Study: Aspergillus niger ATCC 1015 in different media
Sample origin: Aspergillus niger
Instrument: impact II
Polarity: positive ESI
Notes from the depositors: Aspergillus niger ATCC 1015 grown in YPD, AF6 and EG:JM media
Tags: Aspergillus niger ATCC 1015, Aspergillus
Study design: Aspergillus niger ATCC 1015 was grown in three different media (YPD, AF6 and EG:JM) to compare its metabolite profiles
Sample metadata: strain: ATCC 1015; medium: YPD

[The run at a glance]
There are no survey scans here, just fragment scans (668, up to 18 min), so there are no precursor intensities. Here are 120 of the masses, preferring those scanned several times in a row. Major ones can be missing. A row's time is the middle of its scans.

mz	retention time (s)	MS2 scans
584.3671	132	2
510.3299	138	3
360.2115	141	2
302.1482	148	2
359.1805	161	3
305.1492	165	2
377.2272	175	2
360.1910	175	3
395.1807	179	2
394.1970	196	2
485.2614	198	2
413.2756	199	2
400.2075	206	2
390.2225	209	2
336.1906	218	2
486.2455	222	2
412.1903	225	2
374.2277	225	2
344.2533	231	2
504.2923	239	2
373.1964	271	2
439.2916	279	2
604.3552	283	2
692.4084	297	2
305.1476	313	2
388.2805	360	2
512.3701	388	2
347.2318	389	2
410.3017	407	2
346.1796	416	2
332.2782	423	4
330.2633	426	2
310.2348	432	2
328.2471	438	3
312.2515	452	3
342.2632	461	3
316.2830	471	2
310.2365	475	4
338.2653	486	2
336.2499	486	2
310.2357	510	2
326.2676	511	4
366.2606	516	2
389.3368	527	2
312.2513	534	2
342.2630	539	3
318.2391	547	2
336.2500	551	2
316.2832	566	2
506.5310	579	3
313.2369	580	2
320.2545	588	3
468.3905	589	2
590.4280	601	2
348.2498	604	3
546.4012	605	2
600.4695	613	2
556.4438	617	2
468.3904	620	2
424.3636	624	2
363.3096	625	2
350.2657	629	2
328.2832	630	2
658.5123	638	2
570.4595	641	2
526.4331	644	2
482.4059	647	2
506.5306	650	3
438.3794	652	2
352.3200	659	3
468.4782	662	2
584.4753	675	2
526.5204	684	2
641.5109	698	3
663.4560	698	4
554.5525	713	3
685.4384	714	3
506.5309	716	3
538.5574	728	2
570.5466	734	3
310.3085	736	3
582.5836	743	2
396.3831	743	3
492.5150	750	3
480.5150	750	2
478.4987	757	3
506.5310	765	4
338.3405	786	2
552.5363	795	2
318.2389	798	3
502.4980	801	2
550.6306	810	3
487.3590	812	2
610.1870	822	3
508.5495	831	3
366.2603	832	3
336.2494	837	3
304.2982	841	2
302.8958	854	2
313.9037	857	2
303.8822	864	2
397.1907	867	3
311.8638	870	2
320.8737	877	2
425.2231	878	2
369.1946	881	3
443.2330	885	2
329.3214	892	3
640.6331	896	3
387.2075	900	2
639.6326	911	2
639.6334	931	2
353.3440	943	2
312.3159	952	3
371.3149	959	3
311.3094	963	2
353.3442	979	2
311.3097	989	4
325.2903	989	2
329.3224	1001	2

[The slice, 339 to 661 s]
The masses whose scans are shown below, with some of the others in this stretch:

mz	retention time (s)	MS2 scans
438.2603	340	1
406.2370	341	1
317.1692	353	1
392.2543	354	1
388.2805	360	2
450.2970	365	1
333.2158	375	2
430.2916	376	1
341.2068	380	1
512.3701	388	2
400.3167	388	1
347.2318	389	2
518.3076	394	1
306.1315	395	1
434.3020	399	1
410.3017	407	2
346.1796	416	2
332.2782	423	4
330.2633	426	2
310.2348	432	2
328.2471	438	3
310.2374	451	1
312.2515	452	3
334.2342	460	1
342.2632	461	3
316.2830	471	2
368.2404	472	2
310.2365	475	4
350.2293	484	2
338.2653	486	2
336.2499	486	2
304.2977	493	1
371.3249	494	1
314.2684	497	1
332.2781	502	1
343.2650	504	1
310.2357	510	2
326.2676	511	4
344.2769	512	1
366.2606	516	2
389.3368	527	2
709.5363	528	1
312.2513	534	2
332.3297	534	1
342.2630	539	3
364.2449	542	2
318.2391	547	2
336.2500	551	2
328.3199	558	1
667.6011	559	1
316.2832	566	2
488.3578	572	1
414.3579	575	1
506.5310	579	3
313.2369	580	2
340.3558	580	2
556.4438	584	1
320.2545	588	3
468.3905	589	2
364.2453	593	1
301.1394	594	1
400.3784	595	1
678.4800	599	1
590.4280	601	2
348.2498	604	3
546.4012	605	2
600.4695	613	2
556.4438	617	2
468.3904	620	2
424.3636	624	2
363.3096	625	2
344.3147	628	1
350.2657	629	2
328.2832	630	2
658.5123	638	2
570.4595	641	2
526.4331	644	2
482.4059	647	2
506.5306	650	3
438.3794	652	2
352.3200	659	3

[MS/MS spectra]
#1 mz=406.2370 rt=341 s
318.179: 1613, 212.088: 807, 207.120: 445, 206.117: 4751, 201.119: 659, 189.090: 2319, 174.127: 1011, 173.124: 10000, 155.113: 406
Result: Ion formula probably C21H32N3O5+. Much of the strong signal is not assigned to this ion.

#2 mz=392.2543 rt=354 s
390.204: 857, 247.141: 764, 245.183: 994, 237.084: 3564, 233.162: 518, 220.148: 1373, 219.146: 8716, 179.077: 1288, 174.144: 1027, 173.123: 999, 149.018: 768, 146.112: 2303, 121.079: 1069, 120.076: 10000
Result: Ion formula probably C21H34N3O4+.
Candidates for C21H33N3O4 [M+H]+, with the chance of each:
CCC(C)C(NC(=O)C(NC(=O)C(N)Cc1ccccc1)C(C)C)C(=O)OC (in silico) (0.05)
Phe-Ile-Ile, CCC(C)C(NC(=O)C(NC(=O)C(N)Cc1ccccc1)C(C)CC)C(=O)O (0.04)
COC(=O)C(CC(C)C)NC(=O)C(NC(=O)C(N)Cc1ccccc1)C(C)C (in silico) (0.03)
something else (0.88)
Peak formulas, by exact mass:
247.141: C14H19N2O2+
245.183: C12H25N2O3+
237.084: C11H13N2O4+
120.076: C3H10N3O2+

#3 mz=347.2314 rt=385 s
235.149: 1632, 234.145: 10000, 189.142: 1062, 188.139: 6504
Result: C20H31N2O3+; most likely C20H30N2O3 as [M+H]+. No structure assigned. Much of the strong signal is not assigned to this ion.

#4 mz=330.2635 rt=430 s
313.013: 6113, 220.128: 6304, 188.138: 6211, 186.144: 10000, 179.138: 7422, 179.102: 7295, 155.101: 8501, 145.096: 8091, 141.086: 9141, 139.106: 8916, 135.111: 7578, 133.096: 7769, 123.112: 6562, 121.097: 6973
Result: Ion formula probably C18H36NO4+. Much of the strong signal is not assigned to this ion.

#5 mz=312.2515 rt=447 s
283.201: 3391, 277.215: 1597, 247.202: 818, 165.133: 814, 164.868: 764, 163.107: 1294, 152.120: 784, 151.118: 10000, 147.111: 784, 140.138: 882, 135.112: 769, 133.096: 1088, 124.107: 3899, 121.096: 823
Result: Ion formula probably C18H34NO3+. This scan alone may not settle the call. Much of the strong signal is not assigned to this ion.

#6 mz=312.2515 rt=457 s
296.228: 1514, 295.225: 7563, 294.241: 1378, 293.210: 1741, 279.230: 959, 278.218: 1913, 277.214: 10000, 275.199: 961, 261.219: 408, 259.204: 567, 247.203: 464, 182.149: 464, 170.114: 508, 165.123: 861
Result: Ion formula probably C18H34NO3+.
Candidates for C18H30O3 [M+NH4]+, with the chance of each:
8-(5-hexylfuran-2-yl)octanoic acid, CCCCCCc1ccc(CCCCCCCC(=O)O)o1 (0.23)
5-pentyl-2-furannonanoic acid, CCCCCc1ccc(CCCCCCCCC(=O)O)o1 (0.05)
something else (0.72)
Peak formulas, by exact mass:
295.225: C18H31O3+ (loss of NH3)
294.241: C18H32NO2+ (loss of H2O)
277.214: C18H29O2+ (loss of H2O + NH3)
259.204: C18H27O+ (loss of 2 H2O + NH3)
247.203: C17H27O+

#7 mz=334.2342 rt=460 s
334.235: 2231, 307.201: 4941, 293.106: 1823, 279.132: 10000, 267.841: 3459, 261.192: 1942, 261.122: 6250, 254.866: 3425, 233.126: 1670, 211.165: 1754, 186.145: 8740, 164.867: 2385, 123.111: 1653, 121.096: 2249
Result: Ion formula probably C18H33NNaO3+. This ion alone may not settle the call. Much of the strong signal is not assigned to this ion.

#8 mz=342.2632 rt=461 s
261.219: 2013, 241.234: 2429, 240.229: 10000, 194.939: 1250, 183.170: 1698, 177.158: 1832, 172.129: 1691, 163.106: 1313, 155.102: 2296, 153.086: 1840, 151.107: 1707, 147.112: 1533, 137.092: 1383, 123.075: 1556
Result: Ion formula probably C19H36NO4+. Much of the strong signal is not assigned to this ion.

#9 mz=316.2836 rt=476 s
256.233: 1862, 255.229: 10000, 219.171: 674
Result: Ion formula probably C18H38NO3+.
Peak formulas, by exact mass:
255.229: C16H31O2+ (loss of C2H7NO)

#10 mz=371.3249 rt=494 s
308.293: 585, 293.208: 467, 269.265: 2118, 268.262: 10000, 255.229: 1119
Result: Ion formula probably C21H43N2O3+.
Peak formulas, by exact mass:
308.293: C20H38NO+ (loss of CH5NO2)
268.262: C17H34NO+

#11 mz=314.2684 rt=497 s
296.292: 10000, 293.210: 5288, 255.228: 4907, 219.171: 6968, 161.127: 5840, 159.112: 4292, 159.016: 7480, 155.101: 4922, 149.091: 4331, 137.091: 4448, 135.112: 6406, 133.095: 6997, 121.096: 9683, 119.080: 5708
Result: Ion formula probably C18H36NO3+. Much of the strong signal is not assigned to this ion.

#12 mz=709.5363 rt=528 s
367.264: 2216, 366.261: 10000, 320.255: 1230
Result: Ion formula probably C38H74N2NaO8+.

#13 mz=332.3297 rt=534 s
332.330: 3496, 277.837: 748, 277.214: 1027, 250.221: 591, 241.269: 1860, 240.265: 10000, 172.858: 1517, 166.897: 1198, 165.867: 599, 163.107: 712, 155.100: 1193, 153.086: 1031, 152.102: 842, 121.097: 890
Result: Ion formula probably C23H42N+. Much of the strong signal is not assigned to this ion.

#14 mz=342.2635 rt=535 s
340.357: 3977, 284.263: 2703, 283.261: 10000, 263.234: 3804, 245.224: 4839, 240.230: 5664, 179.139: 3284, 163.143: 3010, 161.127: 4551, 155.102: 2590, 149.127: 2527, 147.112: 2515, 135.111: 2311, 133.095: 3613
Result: Ion formula probably C19H36NO4+. Much of the strong signal is not assigned to this ion.

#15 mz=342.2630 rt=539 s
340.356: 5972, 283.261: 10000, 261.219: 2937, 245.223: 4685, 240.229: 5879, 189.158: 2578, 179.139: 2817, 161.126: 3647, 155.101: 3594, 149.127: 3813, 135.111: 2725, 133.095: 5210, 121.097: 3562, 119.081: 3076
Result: Ion formula probably C19H36NO4+. Much of the strong signal is not assigned to this ion.

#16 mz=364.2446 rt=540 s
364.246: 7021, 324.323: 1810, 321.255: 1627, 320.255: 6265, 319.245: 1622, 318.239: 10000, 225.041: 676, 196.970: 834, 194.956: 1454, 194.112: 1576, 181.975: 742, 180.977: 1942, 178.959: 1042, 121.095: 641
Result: Ion formula probably C19H35NNaO4+.
Peak formulas, by exact mass:
364.246: C19H35NNaO4+ (precursor)
320.255: C18H35NNaO2+ (loss of CO2)
318.239: C18H33NNaO2+ (loss of CH2O2)

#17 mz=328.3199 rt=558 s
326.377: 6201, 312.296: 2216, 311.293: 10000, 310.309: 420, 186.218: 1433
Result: Ion formula probably C20H42NO2+.
Peak formulas, by exact mass:
311.293: C20H39O2+ (loss of NH3)
310.309: C20H40NO+ (loss of H2O)

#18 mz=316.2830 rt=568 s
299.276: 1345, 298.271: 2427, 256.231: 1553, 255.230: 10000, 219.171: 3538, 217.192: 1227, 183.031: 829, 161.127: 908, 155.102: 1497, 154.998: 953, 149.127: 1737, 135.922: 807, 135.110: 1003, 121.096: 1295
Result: Ion formula probably C18H38NO3+. Much of the strong signal is not assigned to this ion.

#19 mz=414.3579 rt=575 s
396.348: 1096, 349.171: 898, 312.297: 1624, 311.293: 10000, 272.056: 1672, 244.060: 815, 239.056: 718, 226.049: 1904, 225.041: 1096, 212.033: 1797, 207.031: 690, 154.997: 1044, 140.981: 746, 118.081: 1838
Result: Composition C24H48NO4+; not identified further.
Peak formulas, by exact mass:
396.348: C24H46NO3+ (loss of H2O)
311.293: C20H39O2+

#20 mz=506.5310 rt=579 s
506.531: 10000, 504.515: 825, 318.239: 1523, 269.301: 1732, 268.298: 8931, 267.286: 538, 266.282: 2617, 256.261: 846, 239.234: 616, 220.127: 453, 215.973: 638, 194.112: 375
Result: Ion formula probably C34H68NO+.
Candidates for C34H67NO [M+H]+, with the chance of each:
N-[(Z)-octadec-9-enyl]hexadecanamide, CCCCCCCCC=CCCCCCCCCNC(=O)CCCCCCCCCCCCCCC (0.33)
something else (0.67)
Peak formulas, by exact mass:
506.531: C34H68NO+ (precursor)
268.298: C18H38N+
266.282: C18H36N+
256.261: C16H34NO+

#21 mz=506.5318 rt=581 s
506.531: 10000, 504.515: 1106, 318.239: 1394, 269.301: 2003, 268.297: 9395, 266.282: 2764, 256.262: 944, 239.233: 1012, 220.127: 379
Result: Ion formula probably C34H68NO+.
Candidates for C34H67NO [M+H]+, with the chance of each:
N-[(Z)-octadec-9-enyl]hexadecanamide, CCCCCCCCC=CCCCCCCCCNC(=O)CCCCCCCCCCCCCCC (0.33)
something else (0.67)
Peak formulas, by exact mass:
506.531: C34H68NO+ (precursor)
268.297: C18H38N+
266.282: C18H36N+
256.262: C16H34NO+

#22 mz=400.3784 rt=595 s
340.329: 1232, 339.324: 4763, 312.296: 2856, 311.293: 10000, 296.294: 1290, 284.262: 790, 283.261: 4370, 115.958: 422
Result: Ion formula probably C24H50NO3+.
Peak formulas, by exact mass:
339.324: C22H43O2+ (loss of C2H7NO)
311.293: C20H39O2+ (loss of C4H11NO)
296.294: C19H38NO+
283.261: C18H35O2+

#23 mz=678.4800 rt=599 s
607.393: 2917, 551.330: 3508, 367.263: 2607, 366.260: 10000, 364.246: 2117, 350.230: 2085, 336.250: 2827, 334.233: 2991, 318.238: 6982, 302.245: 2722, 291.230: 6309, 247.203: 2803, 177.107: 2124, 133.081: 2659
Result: Ion formula probably C35H68NO11+.
Peak formulas, by exact mass:
364.246: C21H34NO4+
291.230: C19H31O2+

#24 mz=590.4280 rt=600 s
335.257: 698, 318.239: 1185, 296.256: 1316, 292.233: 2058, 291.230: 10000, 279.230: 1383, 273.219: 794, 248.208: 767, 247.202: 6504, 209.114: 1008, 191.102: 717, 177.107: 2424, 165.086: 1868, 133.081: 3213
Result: Tentatively CCCCCCCCCc1ccc(OCCOCCOCCOCCOCCOCCOCCOCCO)cc1 or a related isomer (C31H56O9, [M+NH4]+). Much of the strong signal is not assigned to this ion.

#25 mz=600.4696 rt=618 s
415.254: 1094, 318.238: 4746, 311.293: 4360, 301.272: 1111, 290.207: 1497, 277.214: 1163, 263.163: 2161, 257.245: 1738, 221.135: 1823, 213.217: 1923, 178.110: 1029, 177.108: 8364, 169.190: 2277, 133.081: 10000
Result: Composition C30H66NO10+; not identified further. Much of the strong signal is not assigned to this ion.

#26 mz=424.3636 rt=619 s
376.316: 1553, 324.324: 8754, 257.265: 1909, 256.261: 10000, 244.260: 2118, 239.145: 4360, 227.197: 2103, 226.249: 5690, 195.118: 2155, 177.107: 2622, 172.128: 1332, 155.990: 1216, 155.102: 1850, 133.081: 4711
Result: Ion formula probably C22H50NO6+.

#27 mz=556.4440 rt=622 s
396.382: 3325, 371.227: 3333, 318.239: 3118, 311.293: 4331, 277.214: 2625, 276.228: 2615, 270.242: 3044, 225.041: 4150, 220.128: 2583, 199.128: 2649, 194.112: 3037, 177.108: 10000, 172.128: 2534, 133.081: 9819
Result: Ion formula probably C28H62NO9+. This scan alone may not settle the call.

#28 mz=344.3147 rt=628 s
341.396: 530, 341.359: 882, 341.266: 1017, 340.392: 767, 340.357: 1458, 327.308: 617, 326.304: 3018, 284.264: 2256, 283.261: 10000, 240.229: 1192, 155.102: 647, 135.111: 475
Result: Composition C20H42NO3+; not identified further.
Candidates for C20H41NO3 [M+H]+, with the chance of each:
N,N-bis(2-hydroxyethyl)hexadecanamide, CCCCCCCCCCCCCCCC(=O)N(CCO)CCO (0.13)
something else (0.87)
Peak formulas, by exact mass:
326.304: C20H40NO2+ (loss of H2O)
283.261: C18H35O2+ (loss of C2H7NO)
240.229: C15H30NO+

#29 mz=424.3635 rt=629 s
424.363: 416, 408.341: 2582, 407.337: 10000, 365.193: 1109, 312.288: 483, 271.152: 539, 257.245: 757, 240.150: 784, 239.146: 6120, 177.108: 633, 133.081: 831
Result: [M+NH4]+ of C22H46O6; probably Laureth-5, CCCCCCCCCCCCOCCOCCOCCOCCOCCO or a near isomer.
Peak formulas, by exact mass:
424.363: C22H50NO6+ (precursor)
407.337: C22H47O6+ (loss of NH3)
312.288: C19H38NO2+

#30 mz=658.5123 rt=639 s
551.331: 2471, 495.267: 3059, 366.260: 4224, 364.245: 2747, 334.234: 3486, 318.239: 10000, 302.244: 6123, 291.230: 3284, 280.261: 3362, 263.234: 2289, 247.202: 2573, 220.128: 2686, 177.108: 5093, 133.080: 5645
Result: Ion formula probably C33H72NO11+. This spectrum alone may not be enough to confirm it.
Peak formulas, by exact mass:
291.230: C19H31O2+
280.261: C18H34NO+
263.234: C18H31O+

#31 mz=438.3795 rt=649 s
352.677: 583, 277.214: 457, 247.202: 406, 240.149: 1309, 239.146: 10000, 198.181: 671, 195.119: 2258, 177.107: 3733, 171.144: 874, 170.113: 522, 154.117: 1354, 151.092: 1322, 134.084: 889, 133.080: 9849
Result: Ion formula probably C23H52NO6+. This scan alone may not settle the call. Much of the strong signal is not assigned to this ion.

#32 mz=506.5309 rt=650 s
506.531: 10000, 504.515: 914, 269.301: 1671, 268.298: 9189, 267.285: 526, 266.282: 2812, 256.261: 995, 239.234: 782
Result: Ion formula probably C34H68NO+.
Candidates for C34H67NO [M+H]+, with the chance of each:
N-[(Z)-octadec-9-enyl]hexadecanamide, CCCCCCCCC=CCCCCCCCCNC(=O)CCCCCCCCCCCCCCC (0.34)
something else (0.66)
Peak formulas, by exact mass:
506.531: C34H68NO+ (precursor)
268.298: C18H38N+
266.282: C18H36N+
256.261: C16H34NO+

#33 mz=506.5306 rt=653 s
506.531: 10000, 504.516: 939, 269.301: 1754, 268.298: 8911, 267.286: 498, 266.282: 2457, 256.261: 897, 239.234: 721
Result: Ion formula probably C34H68NO+.
Candidates for C34H67NO [M+H]+, with the chance of each:
N-[(Z)-octadec-9-enyl]hexadecanamide, CCCCCCCCC=CCCCCCCCCNC(=O)CCCCCCCCCCCCCCC (0.34)
something else (0.66)
Peak formulas, by exact mass:
506.531: C34H68NO+ (precursor)
268.298: C18H38N+
266.282: C18H36N+
256.261: C16H34NO+

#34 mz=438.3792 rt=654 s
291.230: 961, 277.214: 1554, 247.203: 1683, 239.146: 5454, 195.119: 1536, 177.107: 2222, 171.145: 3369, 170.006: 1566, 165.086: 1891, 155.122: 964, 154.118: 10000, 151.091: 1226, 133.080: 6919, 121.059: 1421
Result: Composition C23H52NO6+; not identified further. This scan alone may not settle the call. Much of the strong signal is not assigned to this ion.

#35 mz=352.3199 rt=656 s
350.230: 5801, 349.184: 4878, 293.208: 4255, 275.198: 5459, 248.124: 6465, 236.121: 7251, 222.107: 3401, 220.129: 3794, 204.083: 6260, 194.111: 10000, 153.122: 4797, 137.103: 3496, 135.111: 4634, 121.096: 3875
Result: Ion formula probably C22H42NO2+. Much of the strong signal is not assigned to this ion.

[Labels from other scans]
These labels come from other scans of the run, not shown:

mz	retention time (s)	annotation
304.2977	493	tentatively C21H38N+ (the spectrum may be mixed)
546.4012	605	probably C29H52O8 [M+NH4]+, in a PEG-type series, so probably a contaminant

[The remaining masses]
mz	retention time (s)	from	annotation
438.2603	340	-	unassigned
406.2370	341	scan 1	tentatively C21H32N3O5+ (the spectrum may be mixed)
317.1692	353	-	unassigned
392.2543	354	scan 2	tentatively C21H34N3O4+
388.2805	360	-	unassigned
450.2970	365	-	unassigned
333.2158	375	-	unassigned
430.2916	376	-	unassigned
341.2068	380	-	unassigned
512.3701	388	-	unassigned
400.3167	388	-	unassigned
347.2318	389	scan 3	probably C20H30N2O3 [M+H]+ (the spectrum may be mixed)
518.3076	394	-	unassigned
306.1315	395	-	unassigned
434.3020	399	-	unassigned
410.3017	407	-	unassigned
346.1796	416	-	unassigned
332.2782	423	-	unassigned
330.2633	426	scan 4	tentatively C18H36NO4+ (the spectrum may be mixed)
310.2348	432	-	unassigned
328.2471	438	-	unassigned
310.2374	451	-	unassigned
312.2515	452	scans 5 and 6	tentatively C18H34NO3+ (the spectrum may be mixed)
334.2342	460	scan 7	tentatively C18H33NNaO3+ (the spectrum may be mixed)
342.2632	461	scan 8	tentatively C19H36NO4+ (the spectrum may be mixed)
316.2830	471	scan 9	tentatively C18H38NO3+
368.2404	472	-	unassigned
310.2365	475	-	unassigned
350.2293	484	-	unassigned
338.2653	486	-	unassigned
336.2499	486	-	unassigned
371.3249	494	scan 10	tentatively C21H43N2O3+
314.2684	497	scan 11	tentatively C18H36NO3+ (the spectrum may be mixed)
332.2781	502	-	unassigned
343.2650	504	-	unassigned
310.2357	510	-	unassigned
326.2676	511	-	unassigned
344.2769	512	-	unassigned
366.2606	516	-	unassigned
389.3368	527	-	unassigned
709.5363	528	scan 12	tentatively C38H74N2NaO8+
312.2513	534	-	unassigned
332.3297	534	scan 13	tentatively C23H42N+ (the spectrum may be mixed)
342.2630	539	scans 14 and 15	tentatively C19H36NO4+ (the spectrum may be mixed)
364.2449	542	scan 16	tentatively C19H35NNaO4+
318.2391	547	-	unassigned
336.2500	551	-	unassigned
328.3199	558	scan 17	tentatively C20H42NO2+
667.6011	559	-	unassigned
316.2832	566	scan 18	tentatively C18H38NO3+ (the spectrum may be mixed)
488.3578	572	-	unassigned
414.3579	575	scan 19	C24H48NO4+
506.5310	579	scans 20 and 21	tentatively C34H68NO+
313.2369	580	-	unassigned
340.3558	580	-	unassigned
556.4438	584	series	likely a PEG-type polymer or detergent, one of a series with steps of C2H4O
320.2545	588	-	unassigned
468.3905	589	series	likely a PEG-type polymer or detergent, one of a series with steps of C2H4O
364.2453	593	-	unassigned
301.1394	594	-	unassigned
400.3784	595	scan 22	tentatively C24H50NO3+
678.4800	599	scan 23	tentatively C35H68NO11+, in a PEG-type series, so probably a contaminant
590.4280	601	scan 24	tentatively CCCCCCCCCc1ccc(OCCOCCOCCOCCOCCOCCOCCOCCO)cc1 or an isomer, C31H56O9 [M+NH4]+ (the spectrum may be mixed), usually a lab contaminant
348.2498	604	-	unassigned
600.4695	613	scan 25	probably C30H66NO10+ (the spectrum may be mixed), in a PEG-type series, so probably a contaminant
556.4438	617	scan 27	tentatively C28H62NO9+, in a PEG-type series, so probably a contaminant
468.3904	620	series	likely a PEG-type polymer or detergent, one of a series with steps of C2H4O
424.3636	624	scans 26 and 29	likely Laureth-5 or an isomer, C22H46O6 [M+NH4]+, usually a lab contaminant
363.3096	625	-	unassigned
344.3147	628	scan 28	C20H42NO3+
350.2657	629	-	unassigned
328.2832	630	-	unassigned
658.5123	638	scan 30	tentatively C33H72NO11+, in a PEG-type series, so probably a contaminant
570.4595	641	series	likely a PEG-type polymer or detergent, one of a series with steps of C2H4O
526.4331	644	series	likely a PEG-type polymer or detergent, one of a series with steps of C2H4O
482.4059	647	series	likely a PEG-type polymer or detergent, one of a series with steps of C2H4O
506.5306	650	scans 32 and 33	tentatively C34H68NO+
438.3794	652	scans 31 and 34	tentatively C23H52NO6+ (the spectrum may be mixed), in a PEG-type series, so probably a contaminant
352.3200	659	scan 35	tentatively C22H42NO2+ (the spectrum may be mixed)